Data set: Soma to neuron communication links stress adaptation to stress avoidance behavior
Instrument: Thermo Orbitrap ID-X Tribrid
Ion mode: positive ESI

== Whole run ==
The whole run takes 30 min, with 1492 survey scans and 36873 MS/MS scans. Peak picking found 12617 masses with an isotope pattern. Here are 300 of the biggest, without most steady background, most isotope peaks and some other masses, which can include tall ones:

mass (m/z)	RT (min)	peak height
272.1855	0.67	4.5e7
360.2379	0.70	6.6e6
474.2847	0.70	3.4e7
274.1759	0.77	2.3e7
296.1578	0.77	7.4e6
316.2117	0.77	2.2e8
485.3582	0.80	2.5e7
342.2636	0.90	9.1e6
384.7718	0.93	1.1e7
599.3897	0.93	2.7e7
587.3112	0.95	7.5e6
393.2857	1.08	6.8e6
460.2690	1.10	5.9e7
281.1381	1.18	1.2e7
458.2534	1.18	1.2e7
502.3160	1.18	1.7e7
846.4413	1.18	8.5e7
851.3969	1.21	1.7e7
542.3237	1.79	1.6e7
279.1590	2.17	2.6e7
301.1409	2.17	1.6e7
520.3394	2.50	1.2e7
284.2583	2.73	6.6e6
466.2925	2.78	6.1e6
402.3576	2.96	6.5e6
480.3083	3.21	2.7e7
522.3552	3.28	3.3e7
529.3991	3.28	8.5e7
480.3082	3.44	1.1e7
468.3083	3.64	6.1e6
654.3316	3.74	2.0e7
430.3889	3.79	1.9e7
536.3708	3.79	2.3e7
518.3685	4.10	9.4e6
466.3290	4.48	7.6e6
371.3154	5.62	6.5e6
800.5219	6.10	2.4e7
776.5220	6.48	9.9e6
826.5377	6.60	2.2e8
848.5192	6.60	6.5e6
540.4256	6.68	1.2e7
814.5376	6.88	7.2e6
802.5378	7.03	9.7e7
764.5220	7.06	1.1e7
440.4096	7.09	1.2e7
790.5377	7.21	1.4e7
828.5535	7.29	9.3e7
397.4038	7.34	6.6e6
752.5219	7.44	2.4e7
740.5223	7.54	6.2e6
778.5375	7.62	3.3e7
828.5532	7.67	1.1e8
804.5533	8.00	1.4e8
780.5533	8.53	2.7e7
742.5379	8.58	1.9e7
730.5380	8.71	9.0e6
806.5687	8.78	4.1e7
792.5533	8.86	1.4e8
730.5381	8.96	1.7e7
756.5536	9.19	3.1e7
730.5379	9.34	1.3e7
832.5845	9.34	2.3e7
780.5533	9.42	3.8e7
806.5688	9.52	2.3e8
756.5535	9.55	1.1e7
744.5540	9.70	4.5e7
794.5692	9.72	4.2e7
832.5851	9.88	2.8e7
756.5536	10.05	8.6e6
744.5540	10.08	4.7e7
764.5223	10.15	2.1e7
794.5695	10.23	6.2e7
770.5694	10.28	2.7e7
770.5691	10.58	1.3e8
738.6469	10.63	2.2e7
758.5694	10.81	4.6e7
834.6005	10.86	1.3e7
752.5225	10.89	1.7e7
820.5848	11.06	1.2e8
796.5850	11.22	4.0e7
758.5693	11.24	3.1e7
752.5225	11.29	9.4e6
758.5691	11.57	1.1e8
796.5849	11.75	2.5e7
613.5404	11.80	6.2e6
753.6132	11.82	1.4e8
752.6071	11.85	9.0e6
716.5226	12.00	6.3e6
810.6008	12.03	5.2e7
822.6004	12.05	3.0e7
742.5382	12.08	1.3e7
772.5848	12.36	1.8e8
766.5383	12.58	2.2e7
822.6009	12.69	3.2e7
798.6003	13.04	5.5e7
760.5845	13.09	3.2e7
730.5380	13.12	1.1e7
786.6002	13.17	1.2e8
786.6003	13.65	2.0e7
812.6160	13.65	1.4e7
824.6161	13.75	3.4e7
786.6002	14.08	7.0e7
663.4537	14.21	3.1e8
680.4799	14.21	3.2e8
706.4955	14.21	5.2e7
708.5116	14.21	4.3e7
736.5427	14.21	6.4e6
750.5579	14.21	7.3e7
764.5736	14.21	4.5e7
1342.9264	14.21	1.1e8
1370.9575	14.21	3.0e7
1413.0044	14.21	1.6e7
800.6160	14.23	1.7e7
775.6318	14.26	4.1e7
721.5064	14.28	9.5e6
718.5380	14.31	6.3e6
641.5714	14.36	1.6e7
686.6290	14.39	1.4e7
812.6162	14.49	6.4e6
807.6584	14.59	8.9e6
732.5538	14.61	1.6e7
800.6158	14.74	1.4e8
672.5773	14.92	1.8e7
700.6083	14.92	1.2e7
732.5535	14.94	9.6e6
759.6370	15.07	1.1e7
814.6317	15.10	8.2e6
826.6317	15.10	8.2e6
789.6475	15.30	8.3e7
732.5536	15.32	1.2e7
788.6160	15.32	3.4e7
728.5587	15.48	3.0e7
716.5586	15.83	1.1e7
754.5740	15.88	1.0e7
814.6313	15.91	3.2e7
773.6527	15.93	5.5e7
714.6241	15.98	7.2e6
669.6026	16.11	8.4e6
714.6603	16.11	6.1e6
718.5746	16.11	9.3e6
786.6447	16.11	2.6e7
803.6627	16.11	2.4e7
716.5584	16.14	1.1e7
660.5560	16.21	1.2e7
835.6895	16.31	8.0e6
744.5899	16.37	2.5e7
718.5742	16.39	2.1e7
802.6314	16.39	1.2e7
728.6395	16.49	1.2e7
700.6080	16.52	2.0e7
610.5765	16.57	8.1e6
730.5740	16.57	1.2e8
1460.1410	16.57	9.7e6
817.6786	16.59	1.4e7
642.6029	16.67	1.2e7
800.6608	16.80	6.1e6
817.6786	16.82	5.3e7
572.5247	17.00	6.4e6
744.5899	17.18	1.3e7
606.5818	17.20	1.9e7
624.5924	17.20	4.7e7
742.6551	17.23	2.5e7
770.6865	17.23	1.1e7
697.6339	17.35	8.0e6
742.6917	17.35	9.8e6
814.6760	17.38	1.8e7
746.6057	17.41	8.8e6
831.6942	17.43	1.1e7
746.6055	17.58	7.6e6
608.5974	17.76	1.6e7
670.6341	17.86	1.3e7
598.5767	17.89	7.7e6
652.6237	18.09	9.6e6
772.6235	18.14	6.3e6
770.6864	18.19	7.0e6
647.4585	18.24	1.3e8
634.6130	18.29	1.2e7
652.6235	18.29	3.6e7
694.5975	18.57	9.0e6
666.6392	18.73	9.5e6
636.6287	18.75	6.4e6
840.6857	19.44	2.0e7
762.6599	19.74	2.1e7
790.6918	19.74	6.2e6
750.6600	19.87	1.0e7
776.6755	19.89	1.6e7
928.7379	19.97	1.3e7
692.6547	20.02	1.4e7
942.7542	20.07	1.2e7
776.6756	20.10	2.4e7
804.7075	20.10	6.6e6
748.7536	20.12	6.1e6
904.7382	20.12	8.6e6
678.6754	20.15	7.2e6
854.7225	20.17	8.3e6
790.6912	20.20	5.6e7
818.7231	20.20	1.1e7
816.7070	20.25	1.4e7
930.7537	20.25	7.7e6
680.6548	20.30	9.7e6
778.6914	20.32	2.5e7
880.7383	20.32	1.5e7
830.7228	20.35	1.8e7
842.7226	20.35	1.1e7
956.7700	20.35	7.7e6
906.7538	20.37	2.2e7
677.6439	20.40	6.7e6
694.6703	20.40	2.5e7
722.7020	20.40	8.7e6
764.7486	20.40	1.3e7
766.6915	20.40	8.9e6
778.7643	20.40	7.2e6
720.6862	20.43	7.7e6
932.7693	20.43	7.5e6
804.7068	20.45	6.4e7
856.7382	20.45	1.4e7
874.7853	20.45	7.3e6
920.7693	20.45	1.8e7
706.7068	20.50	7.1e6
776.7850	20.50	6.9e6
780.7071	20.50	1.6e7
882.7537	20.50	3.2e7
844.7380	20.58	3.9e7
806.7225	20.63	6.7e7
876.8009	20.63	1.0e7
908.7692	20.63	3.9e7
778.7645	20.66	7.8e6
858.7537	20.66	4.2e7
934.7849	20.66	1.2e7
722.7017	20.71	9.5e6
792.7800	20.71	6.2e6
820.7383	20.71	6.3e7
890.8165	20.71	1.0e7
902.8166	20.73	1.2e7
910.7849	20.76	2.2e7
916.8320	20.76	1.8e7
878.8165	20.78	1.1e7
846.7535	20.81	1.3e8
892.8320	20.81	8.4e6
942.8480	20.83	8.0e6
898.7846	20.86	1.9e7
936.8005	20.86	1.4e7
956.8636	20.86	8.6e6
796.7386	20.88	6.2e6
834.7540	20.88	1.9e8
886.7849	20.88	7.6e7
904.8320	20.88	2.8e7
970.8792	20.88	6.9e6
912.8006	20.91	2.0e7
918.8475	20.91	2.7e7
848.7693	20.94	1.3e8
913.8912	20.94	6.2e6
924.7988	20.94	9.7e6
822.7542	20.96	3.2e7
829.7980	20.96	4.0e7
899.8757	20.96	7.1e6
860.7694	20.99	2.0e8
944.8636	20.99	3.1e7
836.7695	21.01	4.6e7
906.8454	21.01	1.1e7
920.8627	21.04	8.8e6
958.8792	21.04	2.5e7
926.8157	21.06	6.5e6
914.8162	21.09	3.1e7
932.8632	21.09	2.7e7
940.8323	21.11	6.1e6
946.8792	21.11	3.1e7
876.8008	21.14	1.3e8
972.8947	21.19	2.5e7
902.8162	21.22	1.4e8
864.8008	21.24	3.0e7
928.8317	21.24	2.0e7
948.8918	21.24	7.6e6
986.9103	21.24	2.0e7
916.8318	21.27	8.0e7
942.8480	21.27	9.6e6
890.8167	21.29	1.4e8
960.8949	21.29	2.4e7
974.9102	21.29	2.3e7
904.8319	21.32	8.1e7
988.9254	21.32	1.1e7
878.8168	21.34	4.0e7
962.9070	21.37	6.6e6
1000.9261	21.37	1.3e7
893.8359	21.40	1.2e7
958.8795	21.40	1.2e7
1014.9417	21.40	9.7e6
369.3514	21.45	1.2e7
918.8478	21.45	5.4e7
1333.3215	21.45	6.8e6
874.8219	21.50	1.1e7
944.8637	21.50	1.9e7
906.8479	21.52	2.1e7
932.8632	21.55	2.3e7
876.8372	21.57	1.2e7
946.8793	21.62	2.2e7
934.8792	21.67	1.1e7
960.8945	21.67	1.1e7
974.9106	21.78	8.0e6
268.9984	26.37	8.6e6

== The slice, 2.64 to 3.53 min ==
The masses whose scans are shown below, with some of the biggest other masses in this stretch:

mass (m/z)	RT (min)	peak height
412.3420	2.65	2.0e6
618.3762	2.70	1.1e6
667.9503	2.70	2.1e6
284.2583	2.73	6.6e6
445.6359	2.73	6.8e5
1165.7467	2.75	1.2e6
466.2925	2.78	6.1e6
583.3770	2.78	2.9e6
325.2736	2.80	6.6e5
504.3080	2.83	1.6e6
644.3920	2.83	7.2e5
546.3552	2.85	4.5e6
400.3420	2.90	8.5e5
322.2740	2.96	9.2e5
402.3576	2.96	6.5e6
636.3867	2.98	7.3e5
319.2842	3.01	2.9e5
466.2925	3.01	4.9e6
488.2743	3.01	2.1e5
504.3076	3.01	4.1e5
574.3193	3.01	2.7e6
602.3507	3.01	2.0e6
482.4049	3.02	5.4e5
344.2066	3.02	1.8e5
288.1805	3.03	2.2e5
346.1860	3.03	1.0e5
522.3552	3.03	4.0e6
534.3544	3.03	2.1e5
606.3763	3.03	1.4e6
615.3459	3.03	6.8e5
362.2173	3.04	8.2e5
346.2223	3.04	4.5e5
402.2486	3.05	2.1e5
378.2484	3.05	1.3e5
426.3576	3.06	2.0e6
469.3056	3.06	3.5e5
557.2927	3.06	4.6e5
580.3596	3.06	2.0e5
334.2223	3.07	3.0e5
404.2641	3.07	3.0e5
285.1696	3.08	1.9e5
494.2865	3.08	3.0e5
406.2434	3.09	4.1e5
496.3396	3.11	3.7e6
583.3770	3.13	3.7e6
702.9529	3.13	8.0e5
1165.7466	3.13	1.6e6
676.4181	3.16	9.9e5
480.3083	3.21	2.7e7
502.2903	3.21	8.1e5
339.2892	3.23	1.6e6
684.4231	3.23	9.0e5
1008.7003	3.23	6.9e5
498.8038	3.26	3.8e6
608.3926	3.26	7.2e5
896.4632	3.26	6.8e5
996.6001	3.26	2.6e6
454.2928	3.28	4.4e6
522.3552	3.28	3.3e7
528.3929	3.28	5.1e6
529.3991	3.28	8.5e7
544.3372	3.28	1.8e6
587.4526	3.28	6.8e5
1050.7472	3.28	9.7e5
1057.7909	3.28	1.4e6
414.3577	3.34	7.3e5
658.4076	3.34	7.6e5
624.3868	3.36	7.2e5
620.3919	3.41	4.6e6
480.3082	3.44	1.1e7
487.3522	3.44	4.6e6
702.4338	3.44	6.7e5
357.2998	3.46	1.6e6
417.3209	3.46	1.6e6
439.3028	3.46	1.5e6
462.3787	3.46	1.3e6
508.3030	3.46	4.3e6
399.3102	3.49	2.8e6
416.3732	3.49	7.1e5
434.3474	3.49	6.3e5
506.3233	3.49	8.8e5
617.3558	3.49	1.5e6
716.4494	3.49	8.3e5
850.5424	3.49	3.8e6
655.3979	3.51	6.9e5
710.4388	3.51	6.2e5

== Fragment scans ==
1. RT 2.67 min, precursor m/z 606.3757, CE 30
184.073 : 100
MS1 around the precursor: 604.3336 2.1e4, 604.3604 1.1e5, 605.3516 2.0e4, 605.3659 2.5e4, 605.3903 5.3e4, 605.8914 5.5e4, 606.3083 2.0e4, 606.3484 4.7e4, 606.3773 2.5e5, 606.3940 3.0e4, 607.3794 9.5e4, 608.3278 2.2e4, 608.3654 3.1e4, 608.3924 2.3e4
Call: Tentative composition C30H57NO9P+. A better scan would help confirm this. Confidence 0.70.
Peak formulas, by exact mass:
  184.073 C5H15NO4P+

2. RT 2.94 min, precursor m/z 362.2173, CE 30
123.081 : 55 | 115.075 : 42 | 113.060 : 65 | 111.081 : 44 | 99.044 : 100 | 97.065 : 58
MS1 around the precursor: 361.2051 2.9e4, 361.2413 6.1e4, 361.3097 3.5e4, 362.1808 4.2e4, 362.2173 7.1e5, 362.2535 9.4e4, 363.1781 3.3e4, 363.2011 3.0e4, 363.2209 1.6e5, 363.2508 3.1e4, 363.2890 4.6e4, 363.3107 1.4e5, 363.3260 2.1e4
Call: Composition C17H32NO7+; not identified further. Confidence 0.97.
Peak formulas, by exact mass:
  97.065 C6H9O+
  99.044 C5H7O2+
  111.081 C7H11O+
  113.060 C6H9O2+
  115.075 C6H11O2+
  123.081 C8H11O+

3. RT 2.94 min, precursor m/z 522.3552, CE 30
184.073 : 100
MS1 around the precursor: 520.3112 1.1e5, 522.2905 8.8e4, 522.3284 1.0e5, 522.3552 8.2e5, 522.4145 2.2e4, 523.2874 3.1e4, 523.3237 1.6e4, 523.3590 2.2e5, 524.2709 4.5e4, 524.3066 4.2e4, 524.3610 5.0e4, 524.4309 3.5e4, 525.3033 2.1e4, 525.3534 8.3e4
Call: Composition C26H53NO7P+; not identified further. Confidence 1.00. Class: Glycerophospholipids.
Peak formulas, by exact mass:
  184.073 C5H15NO4P+

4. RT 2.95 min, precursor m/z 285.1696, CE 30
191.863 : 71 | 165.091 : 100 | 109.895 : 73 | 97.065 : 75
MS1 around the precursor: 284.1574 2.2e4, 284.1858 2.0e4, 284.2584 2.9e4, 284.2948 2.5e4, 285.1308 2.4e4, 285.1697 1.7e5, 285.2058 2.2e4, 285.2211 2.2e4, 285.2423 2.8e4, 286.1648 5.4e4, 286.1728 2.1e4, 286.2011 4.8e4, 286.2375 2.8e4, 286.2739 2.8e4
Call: Composition C15H25O5+; not identified further. Confidence 0.93.
Peak formulas, by exact mass:
  97.065 C6H9O+
  165.091 C10H13O2+

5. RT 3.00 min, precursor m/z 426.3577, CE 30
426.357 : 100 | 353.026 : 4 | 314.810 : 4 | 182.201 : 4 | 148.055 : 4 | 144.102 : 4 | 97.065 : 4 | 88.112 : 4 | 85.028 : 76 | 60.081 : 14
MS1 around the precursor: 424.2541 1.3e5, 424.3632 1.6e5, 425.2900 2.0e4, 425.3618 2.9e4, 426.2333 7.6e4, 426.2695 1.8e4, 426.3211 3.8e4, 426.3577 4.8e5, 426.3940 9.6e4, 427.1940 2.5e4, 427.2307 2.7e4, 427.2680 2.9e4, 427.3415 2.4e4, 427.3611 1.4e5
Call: Composition C25H48NO4+; not identified further. Confidence 1.00. Class: Fatty Acyls.
Peak formulas, by exact mass:
  60.081 C3H10N+
  85.028 C4H5O2+
  88.112 C5H14N+
  97.065 C6H9O+
  144.102 C7H14NO2+
  426.357 C25H48NO4+ precursor

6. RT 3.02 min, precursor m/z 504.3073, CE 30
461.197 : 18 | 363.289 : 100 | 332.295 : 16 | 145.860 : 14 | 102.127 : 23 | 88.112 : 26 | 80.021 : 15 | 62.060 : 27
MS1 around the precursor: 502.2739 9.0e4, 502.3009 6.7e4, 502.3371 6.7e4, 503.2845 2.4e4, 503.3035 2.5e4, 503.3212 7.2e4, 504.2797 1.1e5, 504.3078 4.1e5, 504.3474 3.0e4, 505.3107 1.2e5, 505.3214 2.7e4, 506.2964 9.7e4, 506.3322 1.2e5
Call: Level 3: LPE 20:3 | C25H46NO7P | [M+H]+.
Peak formulas, by exact mass:
  62.060 C2H8NO+
  88.112 C5H14N+
  102.127 C6H16N+
  332.295 C22H38NO+
  363.289 C23H39O3+

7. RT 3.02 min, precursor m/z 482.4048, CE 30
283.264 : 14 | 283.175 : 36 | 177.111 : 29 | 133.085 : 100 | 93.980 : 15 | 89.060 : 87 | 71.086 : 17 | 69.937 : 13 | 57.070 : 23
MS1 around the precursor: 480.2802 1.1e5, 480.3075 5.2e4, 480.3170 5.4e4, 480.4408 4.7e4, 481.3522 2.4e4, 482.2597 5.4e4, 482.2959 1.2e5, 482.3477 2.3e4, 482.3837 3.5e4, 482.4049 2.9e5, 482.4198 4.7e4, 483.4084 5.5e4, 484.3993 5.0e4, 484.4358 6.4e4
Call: Likely formula C25H52O7 ([M+NH4]+, ion C25H56NO7+). Confidence 0.90. Class: Organooxygen compounds.
Possible structures for C25H52O7 [M+NH4]+ (probability):
  CCCCCCCCCCCCCOCCOCCOCCOCCOCCOCCO 0.28
  CCCCCCCCCCCC(C)OCCOCCOCCOCCOCCOCCO (in silico) 0.06
  other 0.66
Peak formulas, by exact mass:
  57.070 C4H9+
  71.086 C5H11+
  283.175 C12H27O7+

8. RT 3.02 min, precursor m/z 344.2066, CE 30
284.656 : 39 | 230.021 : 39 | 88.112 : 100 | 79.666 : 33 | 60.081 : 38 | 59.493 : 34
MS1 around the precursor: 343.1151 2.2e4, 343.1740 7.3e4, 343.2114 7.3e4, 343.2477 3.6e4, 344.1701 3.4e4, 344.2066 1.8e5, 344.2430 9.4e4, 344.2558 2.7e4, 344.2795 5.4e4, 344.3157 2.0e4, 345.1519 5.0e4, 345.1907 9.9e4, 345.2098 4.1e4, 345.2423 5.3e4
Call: Tentative composition C17H30NO6+. Some main peaks are unassigned, so the spectrum may be mixed. The spectrum may be mixed.

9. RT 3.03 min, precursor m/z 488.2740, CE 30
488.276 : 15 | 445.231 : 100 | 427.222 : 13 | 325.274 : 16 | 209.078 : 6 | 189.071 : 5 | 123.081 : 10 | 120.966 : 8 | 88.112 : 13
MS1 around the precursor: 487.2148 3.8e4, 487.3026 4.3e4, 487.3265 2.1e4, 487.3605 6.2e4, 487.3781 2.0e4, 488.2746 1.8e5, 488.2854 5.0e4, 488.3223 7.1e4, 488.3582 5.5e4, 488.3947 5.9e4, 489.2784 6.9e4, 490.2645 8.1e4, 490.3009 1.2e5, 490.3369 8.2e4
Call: Likely formula C22H44NO7P ([M+Na]+, ion C22H44NNaO7P+). Confidence 0.96. Class: Glycerophospholipids.
Peak formulas, by exact mass:
  88.112 C5H14N+
  123.081 C8H11O+
  209.078 C9H14NaO4+
  325.274 C20H37O3+
  427.222 C20H37NaO6P+ (loss of C2H7NO)
  445.231 C20H39NaO7P+ (loss of C2H5N)
  488.276 C22H44NNaO7P+ precursor

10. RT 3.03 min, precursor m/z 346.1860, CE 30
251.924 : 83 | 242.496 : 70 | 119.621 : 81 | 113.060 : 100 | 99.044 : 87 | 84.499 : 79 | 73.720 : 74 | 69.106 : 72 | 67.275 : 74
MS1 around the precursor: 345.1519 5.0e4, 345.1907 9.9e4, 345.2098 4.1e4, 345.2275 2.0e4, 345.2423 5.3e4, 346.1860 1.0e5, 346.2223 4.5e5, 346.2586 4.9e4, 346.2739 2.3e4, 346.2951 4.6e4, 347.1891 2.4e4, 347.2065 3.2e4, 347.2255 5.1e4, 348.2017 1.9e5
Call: Tentative composition C16H28NO7+. Some main peaks are unassigned, so the spectrum may be mixed. The spectrum may be mixed.

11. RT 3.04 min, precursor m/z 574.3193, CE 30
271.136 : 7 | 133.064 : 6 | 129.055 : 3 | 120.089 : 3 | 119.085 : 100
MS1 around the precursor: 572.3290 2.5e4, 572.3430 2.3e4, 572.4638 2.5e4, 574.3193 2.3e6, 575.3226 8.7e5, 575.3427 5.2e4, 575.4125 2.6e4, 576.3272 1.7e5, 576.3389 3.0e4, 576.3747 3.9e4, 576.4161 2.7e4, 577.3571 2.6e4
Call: Ranked ion formulas (unconfirmed): C32H48NO6S+ 0.89. Assuming C32H48NO6S+: assigned ions: 271.136 C14H23O3S+, 133.064 C9H9O+, 119.085 C9H11+. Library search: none.

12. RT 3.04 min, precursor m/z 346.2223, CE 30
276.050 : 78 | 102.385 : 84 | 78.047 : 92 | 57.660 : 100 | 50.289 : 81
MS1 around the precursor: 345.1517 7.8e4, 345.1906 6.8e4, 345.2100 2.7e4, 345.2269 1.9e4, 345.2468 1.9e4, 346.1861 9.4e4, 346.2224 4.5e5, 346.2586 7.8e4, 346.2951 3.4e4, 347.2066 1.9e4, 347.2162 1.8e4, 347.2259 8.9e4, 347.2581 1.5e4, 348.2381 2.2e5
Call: Tentative composition C17H32NO6+. A better scan would help confirm this. Some main peaks are unassigned, so the spectrum may be mixed.

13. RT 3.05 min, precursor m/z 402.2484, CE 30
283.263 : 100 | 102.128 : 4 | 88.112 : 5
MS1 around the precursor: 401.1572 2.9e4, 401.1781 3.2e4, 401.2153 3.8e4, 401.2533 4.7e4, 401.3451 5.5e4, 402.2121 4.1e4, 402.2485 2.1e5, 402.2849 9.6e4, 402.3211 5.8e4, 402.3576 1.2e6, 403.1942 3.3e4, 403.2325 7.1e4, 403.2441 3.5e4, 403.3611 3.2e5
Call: Tentative composition C20H36NO7+. This ion alone may not settle the call. Confidence 0.50. The spectrum may be mixed.
Peak formulas, by exact mass:
  88.112 C5H14N+
  283.263 C18H35O2+

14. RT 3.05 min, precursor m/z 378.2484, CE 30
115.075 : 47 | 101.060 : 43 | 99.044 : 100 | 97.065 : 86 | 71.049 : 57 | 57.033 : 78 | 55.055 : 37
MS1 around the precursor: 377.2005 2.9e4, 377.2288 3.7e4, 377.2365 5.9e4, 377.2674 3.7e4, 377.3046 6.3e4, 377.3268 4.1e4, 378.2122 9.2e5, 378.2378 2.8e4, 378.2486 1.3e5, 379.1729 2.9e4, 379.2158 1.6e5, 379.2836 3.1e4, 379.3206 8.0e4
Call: Likely formula C18H32O7 ([M+NH4]+, ion C18H36NO7+). Confidence 0.88. The spectrum may be mixed.
Peak formulas, by exact mass:
  55.055 C4H7+
  57.033 C3H5O+
  71.049 C4H7O+
  97.065 C6H9O+
  99.044 C5H7O2+
  101.060 C5H9O2+
  115.075 C6H11O2+

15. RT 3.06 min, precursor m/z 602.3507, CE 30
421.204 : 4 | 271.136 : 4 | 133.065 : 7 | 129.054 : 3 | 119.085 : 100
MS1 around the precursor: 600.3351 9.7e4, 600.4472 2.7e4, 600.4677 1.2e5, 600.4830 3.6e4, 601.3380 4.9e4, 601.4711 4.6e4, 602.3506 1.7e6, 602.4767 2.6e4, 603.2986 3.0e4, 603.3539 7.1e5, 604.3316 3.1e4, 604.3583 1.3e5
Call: Ranked ion formulas (unconfirmed): C34H52NO6S+ 0.79. Assuming C34H52NO6S+: assigned ions: 133.065 C9H9O+, 119.085 C9H11+. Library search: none.

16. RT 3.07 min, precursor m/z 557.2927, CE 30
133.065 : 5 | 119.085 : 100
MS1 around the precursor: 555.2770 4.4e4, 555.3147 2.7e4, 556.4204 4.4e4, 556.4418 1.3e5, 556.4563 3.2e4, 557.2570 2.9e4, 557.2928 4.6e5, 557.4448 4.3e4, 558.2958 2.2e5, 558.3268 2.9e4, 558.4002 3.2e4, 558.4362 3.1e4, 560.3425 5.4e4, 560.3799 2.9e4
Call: Fragments with one fitting formula: 119.085 C9H11+. No confident formula. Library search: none.

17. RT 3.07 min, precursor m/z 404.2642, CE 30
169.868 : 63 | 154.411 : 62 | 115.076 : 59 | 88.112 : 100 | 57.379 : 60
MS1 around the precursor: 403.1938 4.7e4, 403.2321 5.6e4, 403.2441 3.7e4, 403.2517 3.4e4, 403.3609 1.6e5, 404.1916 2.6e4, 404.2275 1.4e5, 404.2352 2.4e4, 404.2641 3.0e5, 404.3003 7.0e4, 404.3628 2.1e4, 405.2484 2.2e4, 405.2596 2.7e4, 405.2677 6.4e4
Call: Tentative composition C20H38NO7+. Some main peaks are unassigned, so the spectrum may be mixed.

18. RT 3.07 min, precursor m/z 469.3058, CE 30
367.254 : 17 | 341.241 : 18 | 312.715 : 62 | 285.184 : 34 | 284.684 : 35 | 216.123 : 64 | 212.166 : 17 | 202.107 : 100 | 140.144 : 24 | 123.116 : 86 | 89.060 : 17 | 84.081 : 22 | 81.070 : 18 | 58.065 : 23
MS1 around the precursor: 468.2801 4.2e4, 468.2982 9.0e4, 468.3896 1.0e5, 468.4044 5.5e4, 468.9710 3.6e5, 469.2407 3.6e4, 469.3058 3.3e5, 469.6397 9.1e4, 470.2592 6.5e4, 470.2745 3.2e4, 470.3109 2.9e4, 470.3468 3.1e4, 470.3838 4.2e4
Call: Fragments with one fitting formula: 123.116 C9H15+, 89.060 C4H9O2+, 84.081 C5H10N+, 81.070 C6H9+, 58.065 C3H8N+. Ranked ion formulas (unconfirmed): C28H41N2O4+ 0.42. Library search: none. The spectrum may be mixed.

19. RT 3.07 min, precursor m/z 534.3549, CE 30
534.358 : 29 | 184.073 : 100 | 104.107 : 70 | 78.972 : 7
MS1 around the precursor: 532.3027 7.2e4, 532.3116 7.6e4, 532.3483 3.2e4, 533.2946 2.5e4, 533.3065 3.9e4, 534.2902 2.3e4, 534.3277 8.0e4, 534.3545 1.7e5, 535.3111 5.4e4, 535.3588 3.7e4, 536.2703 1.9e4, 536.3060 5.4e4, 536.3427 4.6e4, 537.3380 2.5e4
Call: A weak lead: LPC 19:2, C27H52NO7P, [M+H]+. Confidence 0.85.
Peak formulas, by exact mass:
  104.107 C5H14NO+
  184.073 C5H15NO4P+
  534.358 C27H53NO7P+ precursor

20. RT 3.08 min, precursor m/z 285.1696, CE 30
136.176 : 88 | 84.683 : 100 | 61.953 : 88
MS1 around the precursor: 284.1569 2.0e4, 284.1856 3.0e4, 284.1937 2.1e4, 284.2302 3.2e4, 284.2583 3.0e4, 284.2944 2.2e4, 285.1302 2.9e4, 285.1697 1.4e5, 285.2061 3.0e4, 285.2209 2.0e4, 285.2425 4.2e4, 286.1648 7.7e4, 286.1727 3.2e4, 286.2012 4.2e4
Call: Tentative composition C15H25O5+. This ion alone may not settle the call. Some main peaks are unassigned, so the spectrum may be mixed.

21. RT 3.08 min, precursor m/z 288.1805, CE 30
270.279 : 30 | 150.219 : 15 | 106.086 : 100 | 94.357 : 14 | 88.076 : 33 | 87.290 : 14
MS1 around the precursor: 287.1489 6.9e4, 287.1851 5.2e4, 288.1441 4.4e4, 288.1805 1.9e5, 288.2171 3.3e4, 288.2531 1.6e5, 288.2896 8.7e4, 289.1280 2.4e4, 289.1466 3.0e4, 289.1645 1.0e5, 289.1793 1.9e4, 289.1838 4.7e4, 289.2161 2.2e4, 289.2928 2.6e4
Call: Composition C14H26NO5+; not identified further. Confidence 0.94. The spectrum may be mixed.
Peak formulas, by exact mass:
  88.076 C4H10NO+
  106.086 C4H12NO2+

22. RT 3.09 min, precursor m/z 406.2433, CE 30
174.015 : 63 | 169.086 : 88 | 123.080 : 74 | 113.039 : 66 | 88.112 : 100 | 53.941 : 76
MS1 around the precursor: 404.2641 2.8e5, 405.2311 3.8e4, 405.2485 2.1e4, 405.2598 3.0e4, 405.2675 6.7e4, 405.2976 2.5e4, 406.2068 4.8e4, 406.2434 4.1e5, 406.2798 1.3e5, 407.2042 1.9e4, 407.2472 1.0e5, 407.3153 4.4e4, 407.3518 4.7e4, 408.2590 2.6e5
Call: Composition C19H36NO8+; not identified further. A better scan would help confirm this. Confidence 0.91.
Possible structures for C19H35NO8 [M+H]+ (probability):
  COCC1CC(O)CN1C(=O)CCCCCOC1OC(CO)C(O)C(O)C1C 0.11
  COC1CC(CO)N(C(=O)CCCCCOC2OC(CO)C(O)C(O)C2C)C1 0.05
  other 0.84
Peak formulas, by exact mass:
  88.112 C5H14N+
  113.039 C9H5+
  123.080 C8H11O+
  169.086 C9H13O3+
  174.015 C6H6O6+•

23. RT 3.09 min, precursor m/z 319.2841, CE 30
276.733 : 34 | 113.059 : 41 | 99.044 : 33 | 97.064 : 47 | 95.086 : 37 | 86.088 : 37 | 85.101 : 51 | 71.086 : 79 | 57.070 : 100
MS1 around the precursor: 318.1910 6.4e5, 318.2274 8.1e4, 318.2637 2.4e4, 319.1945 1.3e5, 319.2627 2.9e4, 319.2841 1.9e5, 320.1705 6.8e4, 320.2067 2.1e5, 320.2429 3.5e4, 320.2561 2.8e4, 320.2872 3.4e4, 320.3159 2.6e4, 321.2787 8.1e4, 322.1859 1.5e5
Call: Composition C18H39O4+; not identified further. Confidence 0.96.
Possible structures for C18H38O4 [M+H]+ (probability):
  Triethylene Glycol Monododecyl Ether, CCCCCCCCCCCCOCCOCCOCCO 0.33
  other 0.67
Peak formulas, by exact mass:
  57.070 C4H9+
  71.086 C5H11+
  85.101 C6H13+
  95.086 C7H11+
  97.064 C6H9O+
  99.044 C5H7O2+
  113.059 C6H9O2+

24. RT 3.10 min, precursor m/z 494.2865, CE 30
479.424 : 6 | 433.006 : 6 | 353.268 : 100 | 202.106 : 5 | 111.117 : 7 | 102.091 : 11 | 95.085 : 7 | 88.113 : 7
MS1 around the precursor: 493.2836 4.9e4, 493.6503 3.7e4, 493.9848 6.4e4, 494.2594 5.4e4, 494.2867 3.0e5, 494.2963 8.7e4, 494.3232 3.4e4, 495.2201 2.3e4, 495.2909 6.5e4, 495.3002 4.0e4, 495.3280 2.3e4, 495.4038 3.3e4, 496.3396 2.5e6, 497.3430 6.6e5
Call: Losses from the precursor: C2H8NO4P to 353.268. Fragments with one fitting formula: 111.117 C8H15+, 102.091 C5H12NO+, 95.085 C7H11+. Ranked ion formulas (unconfirmed): C25H40N3O7+ 0.12. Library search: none.

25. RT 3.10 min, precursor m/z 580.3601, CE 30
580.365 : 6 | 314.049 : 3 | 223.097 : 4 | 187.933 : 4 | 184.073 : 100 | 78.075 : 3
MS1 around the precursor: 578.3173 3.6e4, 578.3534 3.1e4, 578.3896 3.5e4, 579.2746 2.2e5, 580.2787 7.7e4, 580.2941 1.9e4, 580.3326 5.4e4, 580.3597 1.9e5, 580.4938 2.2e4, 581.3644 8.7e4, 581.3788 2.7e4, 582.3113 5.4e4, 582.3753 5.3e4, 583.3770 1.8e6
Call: Ranked ion formulas (unconfirmed): C28H55NO9P+ 0.60. The first would be C28H54NO9P as [M+H]+. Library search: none.

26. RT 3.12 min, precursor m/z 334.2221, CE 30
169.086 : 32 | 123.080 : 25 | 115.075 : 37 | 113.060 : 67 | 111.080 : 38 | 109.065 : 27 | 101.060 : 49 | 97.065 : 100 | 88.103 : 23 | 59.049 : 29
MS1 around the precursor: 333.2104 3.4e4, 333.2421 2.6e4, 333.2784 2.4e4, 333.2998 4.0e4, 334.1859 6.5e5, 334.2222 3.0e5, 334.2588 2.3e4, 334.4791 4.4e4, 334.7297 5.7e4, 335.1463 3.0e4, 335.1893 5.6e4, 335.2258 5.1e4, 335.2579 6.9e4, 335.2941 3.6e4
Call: Likely formula C16H28O6 ([M+NH4]+, ion C16H32NO6+). Confidence 0.75. The spectrum may be mixed.
Peak formulas, by exact mass:
  59.049 C3H7O+
  97.065 C6H9O+
  101.060 C5H9O2+
  109.065 C7H9O+
  111.080 C7H11O+
  113.060 C6H9O2+
  115.075 C6H11O2+
  123.080 C8H11O+
  169.086 C9H13O3+

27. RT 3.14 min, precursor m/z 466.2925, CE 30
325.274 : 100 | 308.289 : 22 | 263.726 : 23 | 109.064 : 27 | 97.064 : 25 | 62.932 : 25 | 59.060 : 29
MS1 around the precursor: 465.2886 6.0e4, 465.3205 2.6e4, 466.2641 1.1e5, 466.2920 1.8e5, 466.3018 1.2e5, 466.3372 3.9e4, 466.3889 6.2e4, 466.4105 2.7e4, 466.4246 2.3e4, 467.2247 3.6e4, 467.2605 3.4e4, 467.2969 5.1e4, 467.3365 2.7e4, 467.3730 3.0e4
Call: Comes out with scan 9, and the two masses fit one molecule, C22H44NO7P, as [M+Na]+ there and [M+H]+ here. That would make the ion C22H45NO7P+.

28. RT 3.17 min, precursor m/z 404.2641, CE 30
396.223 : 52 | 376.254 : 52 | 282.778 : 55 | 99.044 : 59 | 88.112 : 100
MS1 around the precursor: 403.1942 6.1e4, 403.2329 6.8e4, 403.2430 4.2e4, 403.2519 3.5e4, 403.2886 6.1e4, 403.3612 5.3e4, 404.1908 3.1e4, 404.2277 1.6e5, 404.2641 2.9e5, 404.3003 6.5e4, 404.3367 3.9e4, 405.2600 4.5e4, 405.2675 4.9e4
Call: Tentative composition C20H38NO7+. Some main peaks are unassigned, so the spectrum may be mixed. The spectrum may be mixed.

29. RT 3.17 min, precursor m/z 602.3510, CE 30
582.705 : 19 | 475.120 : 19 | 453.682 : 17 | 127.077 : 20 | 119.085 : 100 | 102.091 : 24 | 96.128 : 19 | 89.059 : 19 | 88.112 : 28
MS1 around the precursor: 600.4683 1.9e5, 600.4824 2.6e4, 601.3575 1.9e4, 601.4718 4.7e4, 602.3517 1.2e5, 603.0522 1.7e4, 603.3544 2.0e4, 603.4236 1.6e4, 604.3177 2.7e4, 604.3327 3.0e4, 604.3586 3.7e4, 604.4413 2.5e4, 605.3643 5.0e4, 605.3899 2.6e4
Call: Fragments with one fitting formula: 119.085 C9H11+, 102.091 C5H12NO+, 89.059 C4H9O2+, 88.112 C5H14N+. Ranked ion formulas (unconfirmed): C34H52NO6S+ 0.46. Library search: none.

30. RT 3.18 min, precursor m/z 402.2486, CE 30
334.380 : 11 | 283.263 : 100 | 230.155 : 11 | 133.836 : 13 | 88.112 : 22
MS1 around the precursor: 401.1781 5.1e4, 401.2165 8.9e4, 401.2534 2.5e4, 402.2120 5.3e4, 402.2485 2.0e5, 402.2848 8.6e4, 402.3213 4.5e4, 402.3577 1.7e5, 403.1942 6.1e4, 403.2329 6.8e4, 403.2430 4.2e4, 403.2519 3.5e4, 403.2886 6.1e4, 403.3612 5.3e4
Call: Tentative composition C20H36NO7+. This ion alone may not settle the call. Confidence 0.65. The spectrum may be mixed.
Peak formulas, by exact mass:
  88.112 C5H14N+
  283.263 C18H35O2+

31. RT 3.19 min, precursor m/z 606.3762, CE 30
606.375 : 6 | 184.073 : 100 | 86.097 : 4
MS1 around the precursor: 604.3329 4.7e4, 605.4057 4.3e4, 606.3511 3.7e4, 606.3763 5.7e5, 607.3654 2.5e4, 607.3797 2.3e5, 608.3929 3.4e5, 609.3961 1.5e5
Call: A weak lead: PC 22:2;O, C30H56NO9P, [M+H]+. Confidence 0.56.
Peak formulas, by exact mass:
  184.073 C5H15NO4P+
  606.375 C30H57NO9P+ precursor

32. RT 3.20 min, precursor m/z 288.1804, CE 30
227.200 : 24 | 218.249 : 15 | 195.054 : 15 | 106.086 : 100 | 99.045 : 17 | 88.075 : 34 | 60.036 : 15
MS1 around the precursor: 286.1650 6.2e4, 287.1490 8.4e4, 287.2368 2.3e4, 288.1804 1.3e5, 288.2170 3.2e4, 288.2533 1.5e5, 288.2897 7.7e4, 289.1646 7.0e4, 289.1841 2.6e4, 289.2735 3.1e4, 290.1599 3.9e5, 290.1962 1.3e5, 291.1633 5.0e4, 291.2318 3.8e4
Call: Composition C14H26NO5+; not identified further. A better scan would help confirm this. Confidence 0.96. The spectrum may be mixed.
Peak formulas, by exact mass:
  88.075 C4H10NO+
  99.045 C5H7O2+
  106.086 C4H12NO2+

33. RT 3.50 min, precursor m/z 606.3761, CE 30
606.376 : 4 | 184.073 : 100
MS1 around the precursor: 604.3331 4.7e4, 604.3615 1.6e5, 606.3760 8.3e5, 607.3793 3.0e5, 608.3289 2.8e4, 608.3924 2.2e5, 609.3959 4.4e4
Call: A weak lead: PC 22:2;O, C30H56NO9P, [M+H]+. Confidence 0.56.
Peak formulas, by exact mass:
  184.073 C5H15NO4P+
  606.376 C30H57NO9P+ precursor

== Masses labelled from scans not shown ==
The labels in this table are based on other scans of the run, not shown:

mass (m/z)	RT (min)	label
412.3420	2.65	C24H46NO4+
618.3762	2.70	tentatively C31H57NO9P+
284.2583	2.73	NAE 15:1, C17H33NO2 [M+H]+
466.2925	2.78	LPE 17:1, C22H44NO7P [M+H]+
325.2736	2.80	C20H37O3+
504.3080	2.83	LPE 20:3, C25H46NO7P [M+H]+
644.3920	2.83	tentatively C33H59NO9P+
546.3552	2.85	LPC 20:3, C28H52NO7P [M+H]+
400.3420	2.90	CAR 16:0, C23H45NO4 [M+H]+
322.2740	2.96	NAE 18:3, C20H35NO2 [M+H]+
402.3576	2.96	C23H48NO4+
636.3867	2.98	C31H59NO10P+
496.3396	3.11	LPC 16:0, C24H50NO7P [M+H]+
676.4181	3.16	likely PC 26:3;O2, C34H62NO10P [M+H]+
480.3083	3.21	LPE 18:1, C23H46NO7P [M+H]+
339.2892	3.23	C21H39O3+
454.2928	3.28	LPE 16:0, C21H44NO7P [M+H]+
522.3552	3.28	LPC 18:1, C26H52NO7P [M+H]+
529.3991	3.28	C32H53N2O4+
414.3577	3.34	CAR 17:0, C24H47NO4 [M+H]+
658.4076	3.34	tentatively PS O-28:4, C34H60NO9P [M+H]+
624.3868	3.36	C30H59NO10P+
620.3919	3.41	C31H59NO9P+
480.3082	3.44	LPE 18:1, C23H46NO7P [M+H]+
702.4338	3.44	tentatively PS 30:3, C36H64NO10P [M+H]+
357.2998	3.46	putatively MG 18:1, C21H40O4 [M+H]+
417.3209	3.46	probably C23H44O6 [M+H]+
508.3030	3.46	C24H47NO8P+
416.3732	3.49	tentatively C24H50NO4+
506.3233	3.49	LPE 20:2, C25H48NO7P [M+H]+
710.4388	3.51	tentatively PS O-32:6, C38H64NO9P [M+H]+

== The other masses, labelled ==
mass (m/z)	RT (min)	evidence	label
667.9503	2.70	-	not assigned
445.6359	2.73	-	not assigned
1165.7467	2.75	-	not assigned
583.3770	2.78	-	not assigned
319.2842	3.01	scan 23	C18H39O4+
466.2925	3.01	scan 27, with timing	probably [M+H]+ of the molecule that gives 488.2743 (C22H44NO7P)
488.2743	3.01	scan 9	probably C22H44NO7P [M+Na]+
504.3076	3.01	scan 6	LPE 20:3, C25H46NO7P [M+H]+
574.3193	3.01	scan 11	not assigned
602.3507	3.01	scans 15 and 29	not assigned
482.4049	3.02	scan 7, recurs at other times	probably C25H52O7 [M+NH4]+ (perhaps background, or a peak's tail)
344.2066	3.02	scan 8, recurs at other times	tentatively C17H30NO6+ (the spectrum may be mixed) (perhaps background, or a peak's tail)
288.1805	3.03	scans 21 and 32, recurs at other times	C14H26NO5+ (the spectrum may be mixed) (perhaps background, or a peak's tail)
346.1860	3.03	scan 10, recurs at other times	tentatively C16H28NO7+ (the spectrum may be mixed) (perhaps background, or a peak's tail)
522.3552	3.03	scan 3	C26H53NO7P+
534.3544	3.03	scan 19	tentatively LPC 19:2, C27H52NO7P [M+H]+
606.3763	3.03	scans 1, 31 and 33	tentatively PC 22:2;O, C30H56NO9P [M+H]+
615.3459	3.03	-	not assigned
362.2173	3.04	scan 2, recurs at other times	C17H32NO7+ (perhaps background, or a peak's tail)
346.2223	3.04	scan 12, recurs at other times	tentatively C17H32NO6+ (the spectrum may be mixed) (perhaps background, or a peak's tail)
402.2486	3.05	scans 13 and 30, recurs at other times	tentatively C20H36NO7+ (the spectrum may be mixed) (perhaps background, or a peak's tail)
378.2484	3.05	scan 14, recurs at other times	probably C18H32O7 [M+NH4]+ (the spectrum may be mixed) (perhaps background, or a peak's tail)
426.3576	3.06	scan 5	C25H48NO4+
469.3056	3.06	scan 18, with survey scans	probably an isotope peak of 468.9710
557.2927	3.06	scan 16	not assigned
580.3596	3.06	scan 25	not assigned
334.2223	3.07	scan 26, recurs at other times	probably C16H28O6 [M+NH4]+ (the spectrum may be mixed) (perhaps background, or a peak's tail)
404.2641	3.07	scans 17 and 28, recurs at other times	tentatively C20H38NO7+ (the spectrum may be mixed) (perhaps background, or a peak's tail)
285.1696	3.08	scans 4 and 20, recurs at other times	C15H25O5+ (perhaps background, or a peak's tail)
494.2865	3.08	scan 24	not assigned
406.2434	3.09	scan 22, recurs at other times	probably C19H36NO8+ (perhaps background, or a peak's tail)
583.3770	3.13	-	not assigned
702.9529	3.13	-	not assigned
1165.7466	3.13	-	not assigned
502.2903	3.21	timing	probably [M+Na]+ of the molecule that gives 480.3083 (LPE 18:1)
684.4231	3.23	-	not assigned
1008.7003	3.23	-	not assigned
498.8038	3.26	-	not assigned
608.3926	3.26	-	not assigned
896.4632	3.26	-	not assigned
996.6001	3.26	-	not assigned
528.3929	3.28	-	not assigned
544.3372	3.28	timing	probably [M+Na]+ of the molecule that gives 522.3552 (LPC 18:1)
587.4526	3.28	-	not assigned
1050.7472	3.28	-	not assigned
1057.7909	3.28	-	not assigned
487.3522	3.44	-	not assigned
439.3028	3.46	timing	probably [M+Na]+ of the molecule that gives 417.3209 (C23H44O6)
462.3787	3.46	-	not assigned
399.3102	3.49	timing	probably [M+H-H2O]+ of the molecule that gives 417.3209 (C23H44O6)
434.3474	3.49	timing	probably [M+NH4]+ of the molecule that gives 417.3209 (C23H44O6)
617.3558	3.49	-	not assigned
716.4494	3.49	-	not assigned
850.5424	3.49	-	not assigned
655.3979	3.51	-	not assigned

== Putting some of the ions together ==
- At 3.01 min, 2 masses probably come from one molecule, C22H44NO7P: 488.2743 [M+Na]+ and 466.2925 [M+H]+.
- At 3.21 min, 2 masses probably come from one molecule, LPE 18:1 (C23H46NO7P): 480.3083 [M+H]+ and 502.2903 [M+Na]+.
- At 3.28 min, 2 masses probably come from one molecule, LPC 18:1 (C26H52NO7P): 522.3552 [M+H]+ and 544.3372 [M+Na]+.
- At 3.46 min, 4 masses probably come from one molecule, C23H44O6: 417.3209 [M+H]+, 439.3028 [M+Na]+, 434.3474 [M+NH4]+ and 399.3102 [M+H-H2O]+.